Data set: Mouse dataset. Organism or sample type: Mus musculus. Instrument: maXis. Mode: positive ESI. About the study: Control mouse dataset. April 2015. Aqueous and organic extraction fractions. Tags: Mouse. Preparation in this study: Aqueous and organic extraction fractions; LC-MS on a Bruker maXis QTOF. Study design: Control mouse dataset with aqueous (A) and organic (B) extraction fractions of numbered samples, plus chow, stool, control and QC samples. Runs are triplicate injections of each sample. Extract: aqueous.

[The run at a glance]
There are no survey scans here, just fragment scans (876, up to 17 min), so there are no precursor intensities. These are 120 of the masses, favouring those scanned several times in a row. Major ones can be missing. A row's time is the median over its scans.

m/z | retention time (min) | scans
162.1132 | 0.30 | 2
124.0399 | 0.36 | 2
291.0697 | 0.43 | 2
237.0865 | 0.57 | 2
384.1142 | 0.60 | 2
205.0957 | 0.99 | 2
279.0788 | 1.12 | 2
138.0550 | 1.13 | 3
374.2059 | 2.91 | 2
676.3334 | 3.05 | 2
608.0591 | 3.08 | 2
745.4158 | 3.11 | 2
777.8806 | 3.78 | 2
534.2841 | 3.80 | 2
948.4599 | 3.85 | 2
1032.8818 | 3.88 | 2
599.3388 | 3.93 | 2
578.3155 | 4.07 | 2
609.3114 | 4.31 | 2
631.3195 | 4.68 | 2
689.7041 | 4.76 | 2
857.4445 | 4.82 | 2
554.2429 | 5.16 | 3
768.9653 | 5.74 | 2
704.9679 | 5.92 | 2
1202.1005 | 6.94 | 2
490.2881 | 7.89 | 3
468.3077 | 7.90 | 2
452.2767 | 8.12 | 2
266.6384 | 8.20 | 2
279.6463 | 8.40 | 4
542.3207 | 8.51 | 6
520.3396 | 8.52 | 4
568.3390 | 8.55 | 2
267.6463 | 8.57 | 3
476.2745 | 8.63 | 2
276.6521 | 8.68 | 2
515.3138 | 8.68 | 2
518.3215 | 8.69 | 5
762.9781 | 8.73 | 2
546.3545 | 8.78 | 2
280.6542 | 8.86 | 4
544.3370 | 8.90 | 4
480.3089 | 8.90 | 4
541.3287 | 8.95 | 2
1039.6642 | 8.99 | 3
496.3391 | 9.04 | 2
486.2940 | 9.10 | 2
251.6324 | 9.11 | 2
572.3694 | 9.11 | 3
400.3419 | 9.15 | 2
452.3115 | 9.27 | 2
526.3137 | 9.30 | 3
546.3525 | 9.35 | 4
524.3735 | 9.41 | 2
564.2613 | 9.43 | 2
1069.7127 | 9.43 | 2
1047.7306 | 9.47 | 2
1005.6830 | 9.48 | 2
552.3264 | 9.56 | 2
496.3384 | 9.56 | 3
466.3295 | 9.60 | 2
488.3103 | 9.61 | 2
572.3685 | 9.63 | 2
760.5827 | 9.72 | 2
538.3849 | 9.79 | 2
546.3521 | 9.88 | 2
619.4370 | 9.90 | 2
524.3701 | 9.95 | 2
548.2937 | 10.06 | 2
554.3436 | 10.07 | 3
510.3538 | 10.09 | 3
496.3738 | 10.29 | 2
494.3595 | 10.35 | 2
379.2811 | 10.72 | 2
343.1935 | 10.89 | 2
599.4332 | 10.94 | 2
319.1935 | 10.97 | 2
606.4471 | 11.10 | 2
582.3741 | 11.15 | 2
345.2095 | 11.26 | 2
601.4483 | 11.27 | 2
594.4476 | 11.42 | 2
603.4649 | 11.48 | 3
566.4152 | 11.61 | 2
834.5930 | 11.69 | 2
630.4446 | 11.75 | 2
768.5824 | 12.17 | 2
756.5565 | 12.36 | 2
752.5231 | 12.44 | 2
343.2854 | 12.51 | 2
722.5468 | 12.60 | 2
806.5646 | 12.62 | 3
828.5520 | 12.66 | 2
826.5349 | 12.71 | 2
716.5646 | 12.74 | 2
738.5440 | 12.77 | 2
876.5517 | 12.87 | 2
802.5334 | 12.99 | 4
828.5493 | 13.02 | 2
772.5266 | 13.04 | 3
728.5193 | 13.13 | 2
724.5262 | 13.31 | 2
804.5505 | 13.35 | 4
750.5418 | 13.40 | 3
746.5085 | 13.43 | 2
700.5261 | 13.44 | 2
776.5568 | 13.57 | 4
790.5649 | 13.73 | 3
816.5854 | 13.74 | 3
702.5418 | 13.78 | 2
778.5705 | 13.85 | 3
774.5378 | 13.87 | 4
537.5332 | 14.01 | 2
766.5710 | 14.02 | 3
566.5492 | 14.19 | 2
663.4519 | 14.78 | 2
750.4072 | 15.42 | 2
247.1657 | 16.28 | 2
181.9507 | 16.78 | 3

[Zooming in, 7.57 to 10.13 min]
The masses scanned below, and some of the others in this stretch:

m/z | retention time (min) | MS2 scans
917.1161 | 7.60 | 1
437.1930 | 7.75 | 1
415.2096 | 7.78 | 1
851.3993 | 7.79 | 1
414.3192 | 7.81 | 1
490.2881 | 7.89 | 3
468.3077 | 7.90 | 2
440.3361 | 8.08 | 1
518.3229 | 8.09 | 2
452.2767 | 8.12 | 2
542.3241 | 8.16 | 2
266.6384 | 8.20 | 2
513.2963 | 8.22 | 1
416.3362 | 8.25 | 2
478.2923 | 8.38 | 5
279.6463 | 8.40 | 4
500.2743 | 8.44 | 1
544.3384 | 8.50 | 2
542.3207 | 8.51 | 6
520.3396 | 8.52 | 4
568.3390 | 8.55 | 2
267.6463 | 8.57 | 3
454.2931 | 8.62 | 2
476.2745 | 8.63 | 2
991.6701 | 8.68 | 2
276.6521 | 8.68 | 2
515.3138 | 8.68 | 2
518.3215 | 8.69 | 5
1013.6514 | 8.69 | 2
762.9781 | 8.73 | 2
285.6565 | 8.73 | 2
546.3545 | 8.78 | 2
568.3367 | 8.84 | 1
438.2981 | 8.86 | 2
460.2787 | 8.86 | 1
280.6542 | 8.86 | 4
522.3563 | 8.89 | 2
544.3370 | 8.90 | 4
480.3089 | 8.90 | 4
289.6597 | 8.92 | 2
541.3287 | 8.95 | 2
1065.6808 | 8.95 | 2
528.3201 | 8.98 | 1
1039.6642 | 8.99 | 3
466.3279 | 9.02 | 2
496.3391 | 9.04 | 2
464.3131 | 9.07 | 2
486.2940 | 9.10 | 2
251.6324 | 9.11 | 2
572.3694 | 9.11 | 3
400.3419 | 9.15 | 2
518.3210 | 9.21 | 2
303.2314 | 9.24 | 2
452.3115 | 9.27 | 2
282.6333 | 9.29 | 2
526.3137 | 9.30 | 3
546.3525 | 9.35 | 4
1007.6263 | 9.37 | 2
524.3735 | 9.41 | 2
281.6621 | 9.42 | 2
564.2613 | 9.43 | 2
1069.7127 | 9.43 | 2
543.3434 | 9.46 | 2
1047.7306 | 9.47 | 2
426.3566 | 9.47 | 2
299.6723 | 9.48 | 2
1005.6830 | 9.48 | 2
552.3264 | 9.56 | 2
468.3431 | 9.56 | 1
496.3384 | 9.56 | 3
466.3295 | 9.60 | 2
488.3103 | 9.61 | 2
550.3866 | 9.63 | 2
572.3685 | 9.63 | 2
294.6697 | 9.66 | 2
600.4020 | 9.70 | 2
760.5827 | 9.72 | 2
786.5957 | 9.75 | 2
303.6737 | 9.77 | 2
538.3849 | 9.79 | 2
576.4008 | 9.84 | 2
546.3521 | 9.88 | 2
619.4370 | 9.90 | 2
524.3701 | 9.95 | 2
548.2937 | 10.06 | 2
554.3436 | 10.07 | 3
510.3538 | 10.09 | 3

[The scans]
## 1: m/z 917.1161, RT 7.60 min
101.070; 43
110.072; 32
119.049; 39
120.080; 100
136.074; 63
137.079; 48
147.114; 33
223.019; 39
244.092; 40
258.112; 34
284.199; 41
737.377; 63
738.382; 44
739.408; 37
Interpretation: Low-mass fragments fit 120.080 C8H10N+, 101.070 C4H9N2O+. Commonly read as 120.080 (phenylalanine immonium), though other structures fit.

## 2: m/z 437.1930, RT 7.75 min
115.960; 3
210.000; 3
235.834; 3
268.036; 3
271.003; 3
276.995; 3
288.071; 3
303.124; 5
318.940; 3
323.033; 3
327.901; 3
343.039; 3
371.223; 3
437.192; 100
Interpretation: Tentative composition C24H30NaO6+.

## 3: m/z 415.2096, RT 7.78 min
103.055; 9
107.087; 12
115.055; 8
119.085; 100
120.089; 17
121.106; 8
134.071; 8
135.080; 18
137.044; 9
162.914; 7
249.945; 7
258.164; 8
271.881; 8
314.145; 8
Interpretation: [M+Na]+ of C22H32O6; a weak lead is CC(=O)OCC(=CC(=O)O)CCC1C(C=O)=CC(O)C2C(C)(C)CCCC12C or something close to it. (p = 0.56).
Fragment ions: m/z 137.044 C4H9O5+; m/z 135.080 C9H11O+; m/z 119.085 C9H11+
Structure candidates for C22H32O6 [M+Na]+, most likely first: 47% CC(=O)OCC(=CC(=O)O)CCC1C(C=O)=CC(O)C2C(C)(C)CCCC12C; 53% other

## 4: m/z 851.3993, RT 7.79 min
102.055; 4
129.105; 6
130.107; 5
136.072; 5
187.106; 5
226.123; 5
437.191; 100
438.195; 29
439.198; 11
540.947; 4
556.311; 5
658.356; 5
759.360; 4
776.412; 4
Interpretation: Tentative composition C48H60NaO12+. This ion alone may not settle the call. (p = 0.67)

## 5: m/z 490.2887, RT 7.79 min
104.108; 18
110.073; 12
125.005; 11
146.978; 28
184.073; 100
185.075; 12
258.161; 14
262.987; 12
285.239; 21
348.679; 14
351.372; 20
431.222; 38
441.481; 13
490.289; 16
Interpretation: Tentative composition C22H46NNaO7P+.

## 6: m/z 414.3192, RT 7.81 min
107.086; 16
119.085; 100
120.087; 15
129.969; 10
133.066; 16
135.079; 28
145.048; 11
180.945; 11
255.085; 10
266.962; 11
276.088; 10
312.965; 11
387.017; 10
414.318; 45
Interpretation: Tentative composition C23H44NO5+. This scan alone may not settle the call. (p = 0.58).
Fragment ions: m/z 414.318 precursor; m/z 135.079 C9H11O+; m/z 119.085 C9H11+

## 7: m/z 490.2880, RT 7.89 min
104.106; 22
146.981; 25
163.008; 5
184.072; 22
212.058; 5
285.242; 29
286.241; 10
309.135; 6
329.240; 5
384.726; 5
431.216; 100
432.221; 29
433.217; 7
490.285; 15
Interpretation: A weak lead: LPC 14:0, C22H46NO7P, [M+Na]+. (p = 0.66).
Fragment ions: m/z 490.285 precursor; m/z 431.216 C19H37NaO7P+ (loss of C3H9N); m/z 285.242 C17H33O3+; m/z 146.981 C2H5NaO4P+; m/z 104.106 C5H14NO+

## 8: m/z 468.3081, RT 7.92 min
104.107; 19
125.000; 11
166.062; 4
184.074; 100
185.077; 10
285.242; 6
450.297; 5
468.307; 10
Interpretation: Elutes with scan 7, and together they fit one molecule, C22H46NO7P, as [M+Na]+ there and [M+H]+ here. Fragments are those of a lysophosphatidylcholine. Mass fits LPC 14:0, C22H46NO7P, as [M+H]+.
Fragment ions: m/z 468.307 precursor; m/z 450.297 C22H45NO6P+ (loss of H2O); m/z 285.242 C17H33O3+; m/z 184.074 C5H15NO4P+; m/z 166.062 C5H13NO3P+; m/z 125.000 C2H6O4P+; m/z 104.107 C5H14NO+

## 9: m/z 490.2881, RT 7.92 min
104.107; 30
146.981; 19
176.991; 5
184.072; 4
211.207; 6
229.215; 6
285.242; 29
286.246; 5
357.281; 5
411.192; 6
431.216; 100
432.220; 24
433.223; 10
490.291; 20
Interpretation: Appears at about the same time as scan 8, and the two masses fit one molecule, C22H46NO7P, as [M+H]+ there and [M+Na]+ here. A weak lead: LPC 14:0, C22H46NO7P, [M+Na]+. This scan alone may not settle the call. (p = 0.68).
Fragment ions: m/z 490.291 precursor; m/z 431.216 C19H37NaO7P+ (loss of C3H9N); m/z 285.242 C17H33O3+; m/z 229.215 C14H29O2+; m/z 211.207 C14H27O+; m/z 176.991 C3H7NaO5P+; m/z 146.981 C2H5NaO4P+; m/z 104.107 C5H14NO+

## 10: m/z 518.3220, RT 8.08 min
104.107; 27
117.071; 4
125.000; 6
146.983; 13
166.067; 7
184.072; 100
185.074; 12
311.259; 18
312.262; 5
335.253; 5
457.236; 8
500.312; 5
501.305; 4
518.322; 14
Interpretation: Likely the lipid LPC 18:3 (C26H48NO7P, [M+H]+). (p = 0.71).
Fragment ions: m/z 518.322 precursor; m/z 500.312 C26H47NO6P+ (loss of H2O); m/z 311.259 C19H35O3+; m/z 184.072 C5H15NO4P+; m/z 146.983 C4H4O4P+; m/z 125.000 C2H6O4P+; m/z 104.107 C5H14NO+

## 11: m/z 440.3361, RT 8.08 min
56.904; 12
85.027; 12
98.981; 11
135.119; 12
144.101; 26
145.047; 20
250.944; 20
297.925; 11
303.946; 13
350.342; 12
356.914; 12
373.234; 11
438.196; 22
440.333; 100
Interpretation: Lipid: CAR 18:2;O (C25H45NO5, [M+H]+).
Fragment ions: m/z 440.333 precursor; m/z 350.342 C23H44NO+ (loss of C2H2O4); m/z 144.101 C7H14NO2+

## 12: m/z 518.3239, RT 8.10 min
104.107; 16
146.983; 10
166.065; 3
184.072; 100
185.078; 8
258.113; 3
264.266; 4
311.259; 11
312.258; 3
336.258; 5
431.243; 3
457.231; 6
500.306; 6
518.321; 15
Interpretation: Likely the lipid LPC 18:3 (C26H48NO7P, [M+H]+). (p = 0.71).
Fragment ions: m/z 518.321 precursor; m/z 311.259 C19H35O3+; m/z 184.072 C5H15NO4P+; m/z 104.107 C5H14NO+

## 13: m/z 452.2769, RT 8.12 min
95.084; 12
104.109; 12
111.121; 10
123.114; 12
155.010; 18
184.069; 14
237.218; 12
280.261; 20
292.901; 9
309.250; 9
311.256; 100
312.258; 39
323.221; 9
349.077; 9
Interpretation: The ion is C21H43NO7P+. (p = 0.99). Class: Glycerophospholipids.
Fragment ions: m/z 323.221 C19H31O4+; m/z 311.256 C19H35O3+; m/z 155.010 C3H8O5P+

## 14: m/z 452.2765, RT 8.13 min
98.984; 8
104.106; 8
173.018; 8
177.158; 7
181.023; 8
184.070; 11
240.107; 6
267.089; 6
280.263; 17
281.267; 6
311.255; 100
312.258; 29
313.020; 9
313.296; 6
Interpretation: The ion is C21H43NO7P+. This scan alone may not settle the call.

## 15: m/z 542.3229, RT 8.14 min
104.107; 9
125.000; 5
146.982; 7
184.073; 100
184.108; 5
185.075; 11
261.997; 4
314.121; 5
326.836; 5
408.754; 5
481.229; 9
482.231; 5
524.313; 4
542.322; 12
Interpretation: A weak lead: LPC 20:5, C28H48NO7P, [M+H]+. (p = 0.61).
Fragment ions: m/z 542.322 precursor; m/z 524.313 C28H47NO6P+ (loss of H2O); m/z 184.073 C5H15NO4P+; m/z 125.000 C2H6O4P+; m/z 104.107 C5H14NO+

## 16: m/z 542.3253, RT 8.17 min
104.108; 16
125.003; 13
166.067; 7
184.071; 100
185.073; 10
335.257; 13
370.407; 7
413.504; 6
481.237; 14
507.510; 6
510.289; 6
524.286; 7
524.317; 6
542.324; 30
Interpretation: [M+H]+ of LPC 20:5, C28H48NO7P (rule-based lipid annotation).
Fragment ions: m/z 542.324 precursor; m/z 335.257 C21H35O3+; m/z 104.108 C5H14NO+

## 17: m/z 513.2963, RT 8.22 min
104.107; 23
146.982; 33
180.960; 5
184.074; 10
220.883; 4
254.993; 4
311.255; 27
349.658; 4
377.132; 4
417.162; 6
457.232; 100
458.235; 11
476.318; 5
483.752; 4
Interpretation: Neutral losses: C4H8 to 457.232. Low-mass fragments fit 104.107 C5H14NO+. Commonly read as 104.107 (choline), though other structures fit.

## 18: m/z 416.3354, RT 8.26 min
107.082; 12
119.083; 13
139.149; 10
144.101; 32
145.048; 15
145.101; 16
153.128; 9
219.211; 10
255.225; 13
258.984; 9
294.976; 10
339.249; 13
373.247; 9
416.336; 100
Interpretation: Low-mass fragments fit 153.128 C10H17O+, 139.149 C10H19+.

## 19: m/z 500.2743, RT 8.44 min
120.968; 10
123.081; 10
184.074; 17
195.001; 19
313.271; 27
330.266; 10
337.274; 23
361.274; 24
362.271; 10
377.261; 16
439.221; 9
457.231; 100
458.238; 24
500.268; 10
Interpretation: A weak lead: LPE 18:2, C23H44NO7P, [M+Na]+. (p = 0.61).
Fragment ions: m/z 457.231 C21H39NaO7P+ (loss of C2H5N); m/z 439.221 C21H37NaO6P+ (loss of C2H7NO); m/z 337.274 C21H37O3+; m/z 123.081 C8H11O+; m/z 120.968 C2H2O4P+

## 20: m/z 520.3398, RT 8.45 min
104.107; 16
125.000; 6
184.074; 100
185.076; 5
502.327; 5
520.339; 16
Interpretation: Fragments are those of a lysophosphatidylcholine. Mass fits LPC 18:2, C26H50NO7P, as [M+H]+. Double-bond position and branching are not determined.
Fragment ions: m/z 520.339 precursor; m/z 502.327 C26H49NO6P+ (loss of H2O); m/z 184.074 C5H15NO4P+; m/z 125.000 C2H6O4P+; m/z 104.107 C5H14NO+

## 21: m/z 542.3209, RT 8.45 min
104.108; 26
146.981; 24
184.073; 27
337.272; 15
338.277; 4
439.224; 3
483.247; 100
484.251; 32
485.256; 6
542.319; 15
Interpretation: Elutes with scan 20, and the two masses fit one molecule, C26H50NO7P, as [M+H]+ there and [M+Na]+ here. So this ion is probably C26H50NNaO7P+.
Fragment ions: m/z 542.319 precursor; m/z 483.247 C23H41NaO7P+ (loss of C3H9N); m/z 146.981 C2H5NaO4P+; m/z 104.108 C5H14NO+

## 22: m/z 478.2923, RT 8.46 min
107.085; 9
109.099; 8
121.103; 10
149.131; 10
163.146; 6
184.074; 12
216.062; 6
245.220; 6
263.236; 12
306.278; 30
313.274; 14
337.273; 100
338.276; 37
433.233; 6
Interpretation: Elutes with scan 19, and together they fit one molecule, C23H44NO7P, as [M+Na]+ there and [M+H]+ here. That would make the ion C23H45NO7P+.
Fragment ions: m/z 433.233 C21H38O7P+ (loss of C2H7N); m/z 337.273 C21H37O3+; m/z 313.274 C19H37O3+; m/z 306.278 C20H36NO+; m/z 263.236 C18H31O+; m/z 216.062 C5H15NO6P+; m/z 184.074 C5H15NO4P+; m/z 107.085 C8H11+

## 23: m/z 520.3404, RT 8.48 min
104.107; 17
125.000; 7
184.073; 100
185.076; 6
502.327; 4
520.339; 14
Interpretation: LPC 18:2, C26H50NO7P, [M+H]+; lysophosphatidylcholine by its class-specific fragments. Double-bond position and branching are not determined.
Fragment ions: m/z 520.339 precursor; m/z 502.327 C26H49NO6P+ (loss of H2O); m/z 184.073 C5H15NO4P+; m/z 125.000 C2H6O4P+; m/z 104.107 C5H14NO+

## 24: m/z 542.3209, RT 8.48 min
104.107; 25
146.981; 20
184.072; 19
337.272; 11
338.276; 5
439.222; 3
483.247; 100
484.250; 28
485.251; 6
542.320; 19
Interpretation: Appears at about the same time as scan 20, and the two masses fit one molecule, C26H50NO7P, as [M+H]+ there and [M+Na]+ here. The ion is then C26H50NNaO7P+.
Fragment ions: m/z 542.320 precursor; m/z 483.247 C23H41NaO7P+ (loss of C3H9N); m/z 146.981 C2H5NaO4P+; m/z 104.107 C5H14NO+

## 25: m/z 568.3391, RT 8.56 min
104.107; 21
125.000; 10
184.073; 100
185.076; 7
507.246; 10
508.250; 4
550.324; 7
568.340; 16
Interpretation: LPC 22:6, C30H50NO7P, [M+H]+; lysophosphatidylcholine by its class-specific fragments. The chain is known only by its carbons and double bonds.
Fragment ions: m/z 568.340 precursor; m/z 184.073 C5H15NO4P+; m/z 125.000 C2H6O4P+; m/z 104.107 C5H14NO+

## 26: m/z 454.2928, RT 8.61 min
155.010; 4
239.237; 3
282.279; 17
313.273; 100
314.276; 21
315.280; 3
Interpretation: Lipid: LPE 16:0 (C21H44NO7P, [M+H]+). The spectrum gives chain length, not branching or attachment site.
Fragment ions: m/z 313.273 C19H37O3+; m/z 282.279 C18H36NO+

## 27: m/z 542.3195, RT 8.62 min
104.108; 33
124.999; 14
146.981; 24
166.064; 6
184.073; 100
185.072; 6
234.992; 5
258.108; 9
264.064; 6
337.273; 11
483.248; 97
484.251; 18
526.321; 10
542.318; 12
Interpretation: Comes out with scan 20, and together they fit one molecule, C26H50NO7P, as [M+H]+ there and [M+Na]+ here. So this ion is probably C26H50NNaO7P+.
Fragment ions: m/z 542.318 precursor; m/z 483.248 C23H41NaO7P+ (loss of C3H9N); m/z 166.064 C12H8N+; m/z 146.981 C2H5NaO4P+; m/z 104.108 C5H14NO+

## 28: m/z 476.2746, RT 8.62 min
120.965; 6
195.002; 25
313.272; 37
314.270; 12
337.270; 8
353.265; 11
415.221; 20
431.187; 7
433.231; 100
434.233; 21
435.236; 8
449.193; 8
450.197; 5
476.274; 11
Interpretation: Comes out with scan 26, and together they fit one molecule, C21H44NO7P, as [M+H]+ there and [M+Na]+ here. C21H44NO7P, [M+Na]+: LPE 16:0 or an isomer (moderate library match). Branching and the place of the chain on the backbone are not determined. Belongs to lysophosphatidylethanolamine.
Fragment ions: m/z 476.274 precursor; m/z 433.231 C19H39NaO7P+ (loss of C2H5N); m/z 415.221 C19H37NaO6P+ (loss of C2H7NO); m/z 353.265 C19H38NaO4+; m/z 313.272 C19H37O3+; m/z 195.002 C3H9NaO6P+

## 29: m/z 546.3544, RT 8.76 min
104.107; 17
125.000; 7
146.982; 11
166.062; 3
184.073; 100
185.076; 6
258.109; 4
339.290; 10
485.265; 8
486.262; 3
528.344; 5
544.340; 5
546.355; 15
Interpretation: Likely the lipid LPC 20:3 (C28H52NO7P, [M+H]+). (p = 0.71).
Fragment ions: m/z 546.355 precursor; m/z 528.344 C28H51NO6P+ (loss of H2O); m/z 339.290 C21H39O3+; m/z 184.073 C5H15NO4P+; m/z 125.000 C2H6O4P+; m/z 104.107 C5H14NO+

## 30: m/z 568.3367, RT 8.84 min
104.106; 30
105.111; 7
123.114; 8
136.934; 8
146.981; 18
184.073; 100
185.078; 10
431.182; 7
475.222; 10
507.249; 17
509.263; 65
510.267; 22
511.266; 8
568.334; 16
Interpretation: Appears at about the same time as scan 29, and the two masses fit one molecule, C28H52NO7P, as [M+H]+ there and [M+Na]+ here. So this ion is probably C28H52NNaO7P+.
Fragment ions: m/z 568.334 precursor; m/z 509.263 C25H43NaO7P+ (loss of C3H9N); m/z 146.981 C2H5NaO4P+; m/z 104.106 C5H14NO+

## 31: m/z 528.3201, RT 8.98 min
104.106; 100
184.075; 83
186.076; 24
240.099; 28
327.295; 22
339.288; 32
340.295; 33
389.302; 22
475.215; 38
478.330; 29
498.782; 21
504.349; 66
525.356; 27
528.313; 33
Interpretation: Low-mass fragments fit 104.106 C5H14NO+. Commonly read as 104.106 (choline), though other structures fit.

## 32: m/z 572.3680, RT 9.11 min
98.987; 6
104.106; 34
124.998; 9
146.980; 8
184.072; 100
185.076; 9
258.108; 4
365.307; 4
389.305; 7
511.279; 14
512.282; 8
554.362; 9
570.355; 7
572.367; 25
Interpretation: [M+H]+ of LPC 22:4, C30H54NO7P. (p = 0.93).
Fragment ions: m/z 572.367 precursor; m/z 554.362 C30H53NO6P+ (loss of H2O); m/z 389.305 C25H41O3+; m/z 184.072 C5H15NO4P+; m/z 104.106 C5H14NO+

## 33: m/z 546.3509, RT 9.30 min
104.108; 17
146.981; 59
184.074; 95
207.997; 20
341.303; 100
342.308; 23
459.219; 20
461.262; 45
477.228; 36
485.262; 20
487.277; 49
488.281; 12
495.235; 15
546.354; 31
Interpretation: The ion is C26H54NNaO7P+. (p = 1.00). Class: Glycerophospholipids.
Fragment ions: m/z 546.354 precursor; m/z 487.277 C23H45NaO7P+ (loss of C3H9N); m/z 461.262 C21H43NaO7P+ (loss of C5H11N); m/z 341.303 C21H41O3+; m/z 207.997 C3H8NNaO6P+; m/z 146.981 C2H5NaO4P+; m/z 104.108 C5H14NO+

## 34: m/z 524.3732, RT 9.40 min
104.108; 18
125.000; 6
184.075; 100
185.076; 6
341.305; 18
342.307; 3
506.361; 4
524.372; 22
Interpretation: lysophosphatidylcholine; LPC 18:0; C26H54NO7P; [M+H]+. Branching and the place of the chain on the backbone are not determined.
Fragment ions: m/z 524.372 precursor; m/z 506.361 C26H53NO6P+ (loss of H2O); m/z 341.305 C21H41O3+; m/z 125.000 C2H6O4P+; m/z 104.108 C5H14NO+

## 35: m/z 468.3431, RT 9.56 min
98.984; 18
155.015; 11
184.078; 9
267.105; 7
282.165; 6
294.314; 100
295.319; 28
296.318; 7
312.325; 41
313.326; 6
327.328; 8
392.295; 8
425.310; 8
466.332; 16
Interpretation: The ion is C23H51NO6P+. (p = 0.94).
Fragment ions: m/z 312.325 C20H42NO+; m/z 294.314 C20H40N+; m/z 98.984 H4O4P+

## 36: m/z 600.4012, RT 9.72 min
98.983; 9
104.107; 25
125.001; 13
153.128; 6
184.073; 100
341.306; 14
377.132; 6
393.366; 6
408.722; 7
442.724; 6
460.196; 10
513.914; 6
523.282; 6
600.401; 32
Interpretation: Fragments are those of a lysophosphatidylcholine. Mass fits LPC 24:4, C32H58NO7P, as [M+H]+. Double-bond position and branching are not determined.
Fragment ions: m/z 600.401 precursor; m/z 341.306 C21H41O3+; m/z 184.073 C5H15NO4P+; m/z 153.128 C10H17O+; m/z 104.107 C5H14NO+; m/z 98.983 H4O4P+

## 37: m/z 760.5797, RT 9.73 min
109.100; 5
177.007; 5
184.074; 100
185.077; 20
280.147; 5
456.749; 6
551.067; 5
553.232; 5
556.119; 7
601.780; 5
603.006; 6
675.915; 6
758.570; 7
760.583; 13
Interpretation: A weak lead: PC 34:1, C42H82NO8P, [M+H]+. (p = 0.60).
Fragment ions: m/z 760.583 precursor; m/z 184.074 C5H15NO4P+

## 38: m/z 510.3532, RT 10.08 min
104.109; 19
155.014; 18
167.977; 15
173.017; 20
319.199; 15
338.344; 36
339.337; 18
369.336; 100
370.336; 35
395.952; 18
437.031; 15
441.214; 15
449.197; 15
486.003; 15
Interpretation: Level 3: LPE 20:0 | C25H52NO7P | [M+H]+. The spectrum gives chain length, not branching or attachment site.
Fragment ions: m/z 369.336 C23H45O3+

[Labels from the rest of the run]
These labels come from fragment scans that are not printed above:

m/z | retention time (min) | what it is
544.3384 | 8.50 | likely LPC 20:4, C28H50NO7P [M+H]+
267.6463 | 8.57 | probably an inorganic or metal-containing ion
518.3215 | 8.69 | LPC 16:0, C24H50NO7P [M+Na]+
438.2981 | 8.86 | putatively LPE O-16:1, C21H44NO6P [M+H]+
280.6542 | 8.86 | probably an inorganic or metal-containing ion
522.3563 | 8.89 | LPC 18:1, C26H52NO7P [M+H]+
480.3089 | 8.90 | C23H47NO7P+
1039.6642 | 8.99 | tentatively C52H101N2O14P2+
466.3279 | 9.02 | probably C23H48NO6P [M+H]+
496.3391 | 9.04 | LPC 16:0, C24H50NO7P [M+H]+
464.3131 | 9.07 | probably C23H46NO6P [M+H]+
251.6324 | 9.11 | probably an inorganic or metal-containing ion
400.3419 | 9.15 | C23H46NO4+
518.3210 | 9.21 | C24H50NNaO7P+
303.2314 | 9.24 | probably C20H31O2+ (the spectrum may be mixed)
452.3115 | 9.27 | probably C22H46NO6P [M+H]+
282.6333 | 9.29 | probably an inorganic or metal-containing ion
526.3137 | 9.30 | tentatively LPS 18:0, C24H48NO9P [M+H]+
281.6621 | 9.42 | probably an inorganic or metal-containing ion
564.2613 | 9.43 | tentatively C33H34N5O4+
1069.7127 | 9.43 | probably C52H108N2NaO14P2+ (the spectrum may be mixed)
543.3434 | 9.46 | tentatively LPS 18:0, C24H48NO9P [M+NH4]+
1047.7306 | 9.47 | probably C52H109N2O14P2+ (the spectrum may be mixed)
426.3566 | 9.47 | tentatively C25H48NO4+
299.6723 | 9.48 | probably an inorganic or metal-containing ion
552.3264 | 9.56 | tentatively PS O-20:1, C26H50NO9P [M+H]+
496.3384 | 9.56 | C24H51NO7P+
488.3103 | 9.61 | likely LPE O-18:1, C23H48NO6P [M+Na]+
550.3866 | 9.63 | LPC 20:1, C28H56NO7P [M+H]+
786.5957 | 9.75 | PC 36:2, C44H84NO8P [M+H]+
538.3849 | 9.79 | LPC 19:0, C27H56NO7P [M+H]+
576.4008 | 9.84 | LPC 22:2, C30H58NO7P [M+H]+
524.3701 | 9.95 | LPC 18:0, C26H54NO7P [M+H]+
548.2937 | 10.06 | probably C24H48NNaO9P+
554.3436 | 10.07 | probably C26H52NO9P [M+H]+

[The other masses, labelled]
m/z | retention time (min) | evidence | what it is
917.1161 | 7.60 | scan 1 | no label
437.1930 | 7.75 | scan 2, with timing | tentatively C24H30NaO6+, though it may just be [M+2Na-H]+ of the molecule that gives 415.2096 (C22H32O6)
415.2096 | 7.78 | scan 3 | tentatively CC(=O)OCC(=CC(=O)O)CCC1C(C=O)=CC(O)C2C(C)(C)CCCC12C or an isomer, C22H32O6 [M+Na]+
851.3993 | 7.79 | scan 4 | tentatively C48H60NaO12+
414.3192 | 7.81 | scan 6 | tentatively C23H44NO5+
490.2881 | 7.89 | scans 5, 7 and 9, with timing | probably [M+Na]+ of the molecule that gives 468.3077 (LPC 14:0)
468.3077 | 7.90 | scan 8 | LPC 14:0, C22H46NO7P [M+H]+
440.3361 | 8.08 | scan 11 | CAR 18:2;O, C25H45NO5 [M+H]+
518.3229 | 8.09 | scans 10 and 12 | likely LPC 18:3, C26H48NO7P [M+H]+
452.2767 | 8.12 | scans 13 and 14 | C21H43NO7P+
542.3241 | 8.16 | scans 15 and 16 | LPC 20:5, C28H48NO7P [M+H]+
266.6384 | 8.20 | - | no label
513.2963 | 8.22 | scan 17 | no label
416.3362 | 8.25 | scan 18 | no label
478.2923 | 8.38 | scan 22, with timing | probably [M+H]+ of the molecule that gives 500.2743 (tentatively LPE 18:2)
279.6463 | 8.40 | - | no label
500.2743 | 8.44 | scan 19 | tentatively LPE 18:2, C23H44NO7P [M+Na]+
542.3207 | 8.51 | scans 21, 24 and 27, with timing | probably [M+Na]+ of the molecule that gives 520.3396 (LPC 18:2)
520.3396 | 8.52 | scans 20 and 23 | LPC 18:2, C26H50NO7P [M+H]+
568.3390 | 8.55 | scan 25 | LPC 22:6, C30H50NO7P [M+H]+
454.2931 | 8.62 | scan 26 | LPE 16:0, C21H44NO7P [M+H]+
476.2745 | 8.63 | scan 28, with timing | probably [M+Na]+ of the molecule that gives 454.2931 (LPE 16:0)
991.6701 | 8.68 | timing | probably [2M+H]+ of the molecule that gives 518.3215 (LPC 16:0)
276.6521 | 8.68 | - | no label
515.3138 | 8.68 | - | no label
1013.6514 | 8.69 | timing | probably [2M+Na]+ of the molecule that gives 518.3215 (LPC 16:0)
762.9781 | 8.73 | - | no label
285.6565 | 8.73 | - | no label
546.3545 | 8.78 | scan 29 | likely LPC 20:3, C28H52NO7P [M+H]+
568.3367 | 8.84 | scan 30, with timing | probably [M+Na]+ of the molecule that gives 546.3545 (likely LPC 20:3)
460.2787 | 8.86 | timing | probably [M+Na]+ of the molecule that gives 438.2981 (putatively LPE O-16:1)
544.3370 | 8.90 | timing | probably [M+Na]+ of the molecule that gives 522.3563 (LPC 18:1)
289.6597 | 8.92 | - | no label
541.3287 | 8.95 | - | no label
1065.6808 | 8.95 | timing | probably [2M+Na]+ of the molecule that gives 522.3563 (LPC 18:1)
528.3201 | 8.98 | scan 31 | no label
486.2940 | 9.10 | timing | probably [M+Na]+ of the molecule that gives 464.3131 (C23H46NO6P)
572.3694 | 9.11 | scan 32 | LPC 22:4, C30H54NO7P [M+H]+
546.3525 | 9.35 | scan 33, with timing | probably [M+Na]+ of the molecule that gives 524.3735 (LPC 18:0)
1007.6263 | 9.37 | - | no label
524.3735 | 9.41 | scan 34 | LPC 18:0, C26H54NO7P [M+H]+
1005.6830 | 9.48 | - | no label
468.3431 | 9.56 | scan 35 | C23H51NO6P+
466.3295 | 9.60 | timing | probably [M+H]+ of the molecule that gives 488.3103 (likely LPE O-18:1)
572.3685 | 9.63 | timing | probably [M+Na]+ of the molecule that gives 550.3866 (LPC 20:1)
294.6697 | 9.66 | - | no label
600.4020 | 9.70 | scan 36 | LPC 24:4, C32H58NO7P [M+H]+
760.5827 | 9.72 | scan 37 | tentatively PC 34:1, C42H82NO8P [M+H]+
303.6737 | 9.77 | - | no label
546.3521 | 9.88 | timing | probably [M+Na]+ of the molecule that gives 524.3701 (LPC 18:0)
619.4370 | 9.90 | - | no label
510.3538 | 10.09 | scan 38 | LPE 20:0, C25H52NO7P [M+H]+

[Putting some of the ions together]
- At 7.90 min, 2 masses probably come from one molecule, LPC 14:0 (C22H46NO7P): 468.3077 [M+H]+ and 490.2881 [M+Na]+.
- At 8.44 min, 2 masses probably come from one molecule, tentatively LPE 18:2 (C23H44NO7P): 500.2743 [M+Na]+ and 478.2923 [M+H]+.
- At 8.52 min, 2 masses probably come from one molecule, LPC 18:2 (C26H50NO7P): 520.3396 [M+H]+ and 542.3207 [M+Na]+.
- At 8.62 min, 2 masses probably come from one molecule, LPE 16:0 (C21H44NO7P): 454.2931 [M+H]+ and 476.2745 [M+Na]+.
- At 8.69 min, 3 masses probably come from one molecule, LPC 16:0 (C24H50NO7P): 518.3215 [M+Na]+, 991.6701 [2M+H]+ and 1013.6514 [2M+Na]+.
- At 8.78 min, 2 masses probably come from one molecule, likely LPC 20:3 (C28H52NO7P): 546.3545 [M+H]+ and 568.3367 [M+Na]+.
- At 8.86 min, 2 masses probably come from one molecule, putatively LPE O-16:1 (C21H44NO6P): 438.2981 [M+H]+ and 460.2787 [M+Na]+.
- At 8.89 min, 3 masses probably come from one molecule, LPC 18:1 (C26H52NO7P): 522.3563 [M+H]+, 544.3370 [M+Na]+ and 1065.6808 [2M+Na]+.
- At 9.07 min, 2 masses probably come from one molecule, C23H46NO6P: 464.3131 [M+H]+ and 486.2940 [M+Na]+.
- At 9.41 min, 2 masses probably come from one molecule, LPC 18:0 (C26H54NO7P): 524.3735 [M+H]+ and 546.3525 [M+Na]+.
- At 9.61 min, 2 masses probably come from one molecule, likely LPE O-18:1 (C23H48NO6P): 488.3103 [M+Na]+ and 466.3295 [M+H]+.
- At 9.63 min, 2 masses probably come from one molecule, LPC 20:1 (C28H56NO7P): 550.3866 [M+H]+ and 572.3685 [M+Na]+.
- At 9.95 min, 2 masses probably come from one molecule, LPC 18:0 (C26H54NO7P): 524.3701 [M+H]+ and 546.3521 [M+Na]+.